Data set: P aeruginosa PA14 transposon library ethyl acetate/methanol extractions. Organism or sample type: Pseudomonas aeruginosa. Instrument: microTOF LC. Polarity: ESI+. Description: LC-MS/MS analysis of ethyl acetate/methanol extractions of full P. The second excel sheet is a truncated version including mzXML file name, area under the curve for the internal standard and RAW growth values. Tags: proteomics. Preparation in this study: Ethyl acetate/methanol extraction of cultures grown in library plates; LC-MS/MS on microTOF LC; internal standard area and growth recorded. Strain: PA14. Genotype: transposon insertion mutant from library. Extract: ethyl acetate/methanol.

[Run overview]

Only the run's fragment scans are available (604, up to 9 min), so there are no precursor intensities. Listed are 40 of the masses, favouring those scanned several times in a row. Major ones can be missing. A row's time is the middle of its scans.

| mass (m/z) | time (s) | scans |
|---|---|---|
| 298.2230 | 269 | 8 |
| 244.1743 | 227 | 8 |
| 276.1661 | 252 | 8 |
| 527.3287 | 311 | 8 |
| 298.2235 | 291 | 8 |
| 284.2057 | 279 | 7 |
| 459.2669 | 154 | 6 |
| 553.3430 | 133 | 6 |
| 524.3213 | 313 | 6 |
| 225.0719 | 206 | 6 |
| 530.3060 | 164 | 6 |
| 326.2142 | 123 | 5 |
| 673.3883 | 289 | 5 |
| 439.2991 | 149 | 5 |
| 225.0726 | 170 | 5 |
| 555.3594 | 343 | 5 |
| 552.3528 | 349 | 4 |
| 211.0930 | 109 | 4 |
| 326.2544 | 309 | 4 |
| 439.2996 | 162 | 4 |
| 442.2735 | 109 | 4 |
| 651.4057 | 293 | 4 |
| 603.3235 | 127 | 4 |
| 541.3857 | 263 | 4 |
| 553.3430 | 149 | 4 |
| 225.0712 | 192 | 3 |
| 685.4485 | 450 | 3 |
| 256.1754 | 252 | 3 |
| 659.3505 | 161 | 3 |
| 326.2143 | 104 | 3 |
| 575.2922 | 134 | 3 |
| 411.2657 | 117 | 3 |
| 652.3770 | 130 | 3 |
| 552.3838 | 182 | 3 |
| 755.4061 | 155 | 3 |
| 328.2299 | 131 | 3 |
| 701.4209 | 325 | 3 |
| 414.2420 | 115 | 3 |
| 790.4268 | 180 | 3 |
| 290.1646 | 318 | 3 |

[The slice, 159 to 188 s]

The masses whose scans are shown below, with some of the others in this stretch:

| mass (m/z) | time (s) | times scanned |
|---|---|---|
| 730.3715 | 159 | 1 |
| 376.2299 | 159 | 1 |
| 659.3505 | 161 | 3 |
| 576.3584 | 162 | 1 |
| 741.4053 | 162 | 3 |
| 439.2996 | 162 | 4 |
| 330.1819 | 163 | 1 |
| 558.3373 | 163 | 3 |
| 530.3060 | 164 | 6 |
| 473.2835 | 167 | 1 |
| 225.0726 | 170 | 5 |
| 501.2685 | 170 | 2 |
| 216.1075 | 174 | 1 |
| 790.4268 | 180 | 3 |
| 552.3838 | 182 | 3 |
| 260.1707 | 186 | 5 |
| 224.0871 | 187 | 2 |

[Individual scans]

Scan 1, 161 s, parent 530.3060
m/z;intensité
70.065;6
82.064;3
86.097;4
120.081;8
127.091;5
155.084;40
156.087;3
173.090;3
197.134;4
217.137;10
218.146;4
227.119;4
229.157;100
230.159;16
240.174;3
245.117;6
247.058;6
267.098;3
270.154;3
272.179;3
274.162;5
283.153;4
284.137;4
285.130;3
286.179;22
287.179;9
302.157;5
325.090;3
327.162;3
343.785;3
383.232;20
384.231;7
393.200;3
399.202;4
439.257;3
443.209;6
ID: [M+H]+ of C27H39N5O6; a weak lead is CCC(C)C(NC(=O)C1CCCN1C(=O)CNC(=O)C1CCCN1C(=O)C(N)Cc1ccccc1)C(=O)O or something close to it. (p = 0.52).
Chance of each structure for C27H39N5O6 [M+H]+: 36% CCC(C)C(NC(=O)C1CCCN1C(=O)CNC(=O)C1CCCN1C(=O)C(N)Cc1ccccc1)C(=O)O | 8% CC(C)CC(NC(=O)C1CCCN1C(=O)CNC(=O)C1CCCN1C(=O)C(N)Cc1ccccc1)C(=O)O (in silico) | 4% CCC(C)C(NC(=O)C1CCCN1C(=O)C(Cc1ccccc1)NC(=O)C1CCCN1C(=O)CN)C(=O)O | 52% none of these
Peaks: 70.065: C4H8N+ | 120.081: C8H10N+ | 155.084: C12H11+ | 197.134: C15H17+ | 229.157: C16H21O+ | 245.117: C15H17O3+ | 247.058: C13H11O5+ | 274.162: C13H24NO5+

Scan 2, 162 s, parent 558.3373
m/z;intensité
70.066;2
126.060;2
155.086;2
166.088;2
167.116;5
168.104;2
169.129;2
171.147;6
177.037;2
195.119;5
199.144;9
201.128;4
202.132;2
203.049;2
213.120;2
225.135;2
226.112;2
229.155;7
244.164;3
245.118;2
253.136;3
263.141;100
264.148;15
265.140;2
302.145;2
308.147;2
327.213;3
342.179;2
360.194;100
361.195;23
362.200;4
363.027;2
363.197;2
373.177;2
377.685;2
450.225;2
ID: Ion formula probably C28H44N7O5+. Another ion of the same compound would help confirm this. (p = 0.74).
Peaks: 199.144: C10H19N2O2+ | 229.155: C11H21N2O3+ | 360.194: C19H26N3O4+ loss of C9H18N4O

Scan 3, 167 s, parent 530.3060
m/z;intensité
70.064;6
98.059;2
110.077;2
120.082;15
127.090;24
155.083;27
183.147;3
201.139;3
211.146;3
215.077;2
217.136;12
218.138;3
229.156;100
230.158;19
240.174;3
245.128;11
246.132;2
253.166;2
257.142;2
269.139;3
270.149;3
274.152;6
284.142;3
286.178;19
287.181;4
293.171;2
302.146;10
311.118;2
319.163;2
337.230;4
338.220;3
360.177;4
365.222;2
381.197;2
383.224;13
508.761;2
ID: [M+H]+ of C27H39N5O6; a weak lead is CCC(C)C(NC(=O)C1CCCN1C(=O)CNC(=O)C1CCCN1C(=O)C(N)Cc1ccccc1)C(=O)O or something close to it. (p = 0.52).
Chance of each structure for C27H39N5O6 [M+H]+: 36% CCC(C)C(NC(=O)C1CCCN1C(=O)CNC(=O)C1CCCN1C(=O)C(N)Cc1ccccc1)C(=O)O | 8% CC(C)CC(NC(=O)C1CCCN1C(=O)CNC(=O)C1CCCN1C(=O)C(N)Cc1ccccc1)C(=O)O (in silico) | 4% CCC(C)C(NC(=O)C1CCCN1C(=O)C(Cc1ccccc1)NC(=O)C1CCCN1C(=O)CN)C(=O)O | 52% none of these
Peaks: 70.064: C4H8N+ | 120.082: C8H10N+ | 155.083: C7H11N2O2+ | 217.136: C13H17N2O+ | 245.128: C14H17N2O2+ | 274.152: C10H20N5O4+

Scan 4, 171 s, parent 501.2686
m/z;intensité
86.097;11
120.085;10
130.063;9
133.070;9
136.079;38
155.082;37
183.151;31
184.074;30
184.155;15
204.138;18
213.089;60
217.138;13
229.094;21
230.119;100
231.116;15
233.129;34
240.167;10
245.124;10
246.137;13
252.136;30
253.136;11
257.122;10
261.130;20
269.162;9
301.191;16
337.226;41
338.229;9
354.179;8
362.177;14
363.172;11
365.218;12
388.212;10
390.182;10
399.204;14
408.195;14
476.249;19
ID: Ion formula probably C21H37N6O8+. The call may need more than this one scan. (p = 0.63).
Peaks: 86.097: C5H12N+ | 155.082: C7H11N2O2+ | 183.151: C10H19N2O+ | 204.138: C13H18NO+ | 217.138: C7H17N6O2+ | 230.119: C14H16NO2+ | 233.129: C13H17N2O2+ | 240.167: C7H22N5O4+ | 245.124: C9H17N4O4+ | 246.137: C12H16N5O+ | 253.136: C16H17N2O+ | 301.191: C18H25N2O2+ | 362.177: C16H28NO8+ loss of C5H9N5 | 363.172: C15H27N2O8+ loss of C6H10N4

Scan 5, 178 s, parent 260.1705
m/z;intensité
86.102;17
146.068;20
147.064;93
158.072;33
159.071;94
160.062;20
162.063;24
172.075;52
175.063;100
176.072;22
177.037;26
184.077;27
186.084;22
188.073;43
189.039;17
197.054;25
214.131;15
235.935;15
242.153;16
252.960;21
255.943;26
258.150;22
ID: Reads as calcium adduct ion (CaC15H26N+). This scan alone may not settle the call. (p = 0.61)

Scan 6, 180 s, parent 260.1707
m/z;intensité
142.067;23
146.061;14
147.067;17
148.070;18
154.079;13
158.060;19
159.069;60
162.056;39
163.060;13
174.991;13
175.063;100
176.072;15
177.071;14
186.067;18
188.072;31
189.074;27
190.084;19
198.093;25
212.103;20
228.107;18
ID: Reads as calcium adduct ion (CaC15H26N+). This scan alone may not settle the call. (p = 0.66)

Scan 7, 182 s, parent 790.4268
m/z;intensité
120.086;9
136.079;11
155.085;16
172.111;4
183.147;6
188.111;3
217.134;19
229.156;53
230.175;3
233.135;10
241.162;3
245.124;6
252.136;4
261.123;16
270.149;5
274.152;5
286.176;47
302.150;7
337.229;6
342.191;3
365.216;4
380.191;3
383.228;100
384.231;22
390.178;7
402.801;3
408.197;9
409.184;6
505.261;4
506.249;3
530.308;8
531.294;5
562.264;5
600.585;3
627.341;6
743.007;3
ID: Likely CCC(C)C(NC(=O)C1CCCN1C(=O)CNC(=O)C1CCCN1C(=O)C(Cc1ccccc1)NC(=O)C1CCCN1C(=O)C(N)Cc1ccc(O)cc1)C(=O)O or a close isomer (C41H55N7O9, [M+H]+). (p = 0.70).
Peaks: 155.085: C12H11+ | 217.134: C13H17N2O+ | 245.124: C9H17N4O4+ | 261.123: C14H17N2O3+ | 302.150: C16H20N3O3+ | 337.229: C22H29N2O+

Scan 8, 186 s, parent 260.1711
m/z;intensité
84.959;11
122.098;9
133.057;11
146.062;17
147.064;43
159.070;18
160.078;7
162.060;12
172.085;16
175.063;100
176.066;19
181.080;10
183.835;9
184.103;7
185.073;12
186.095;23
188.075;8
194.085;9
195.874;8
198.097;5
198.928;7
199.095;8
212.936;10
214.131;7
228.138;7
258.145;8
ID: Reads as calcium adduct ion (CaC15H26N+). This scan alone may not settle the call. (p = 0.68)

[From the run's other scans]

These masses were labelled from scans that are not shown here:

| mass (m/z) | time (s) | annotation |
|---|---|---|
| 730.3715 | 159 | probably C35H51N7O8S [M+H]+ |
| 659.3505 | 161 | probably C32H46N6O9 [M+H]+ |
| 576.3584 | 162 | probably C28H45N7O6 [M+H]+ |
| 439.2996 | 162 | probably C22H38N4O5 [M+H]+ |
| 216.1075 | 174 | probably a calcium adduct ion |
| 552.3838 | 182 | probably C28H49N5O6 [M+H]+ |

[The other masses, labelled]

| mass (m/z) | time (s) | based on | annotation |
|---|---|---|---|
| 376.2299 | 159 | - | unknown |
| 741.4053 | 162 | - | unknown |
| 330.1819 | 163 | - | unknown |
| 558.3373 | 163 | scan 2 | tentatively C28H44N7O5+ |
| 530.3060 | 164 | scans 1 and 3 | tentatively CCC(C)C(NC(=O)C1CCCN1C(=O)CNC(=O)C1CCCN1C(=O)C(N)Cc1ccccc1)C(=O)O or an isomer, C27H39N5O6 [M+H]+ |
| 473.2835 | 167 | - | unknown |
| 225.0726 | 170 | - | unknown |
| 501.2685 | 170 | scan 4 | tentatively C21H37N6O8+ |
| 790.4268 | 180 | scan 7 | likely CCC(C)C(NC(=O)C1CCCN1C(=O)CNC(=O)C1CCCN1C(=O)C(Cc1ccccc1)NC(=O)C1CCCN1C(=O)C(N)Cc1ccc(O)cc1)C(=O)O or an isomer, C41H55N7O9 [M+H]+ |
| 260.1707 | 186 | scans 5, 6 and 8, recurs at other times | probably a calcium adduct ion (perhaps background, or a peak's tail) |
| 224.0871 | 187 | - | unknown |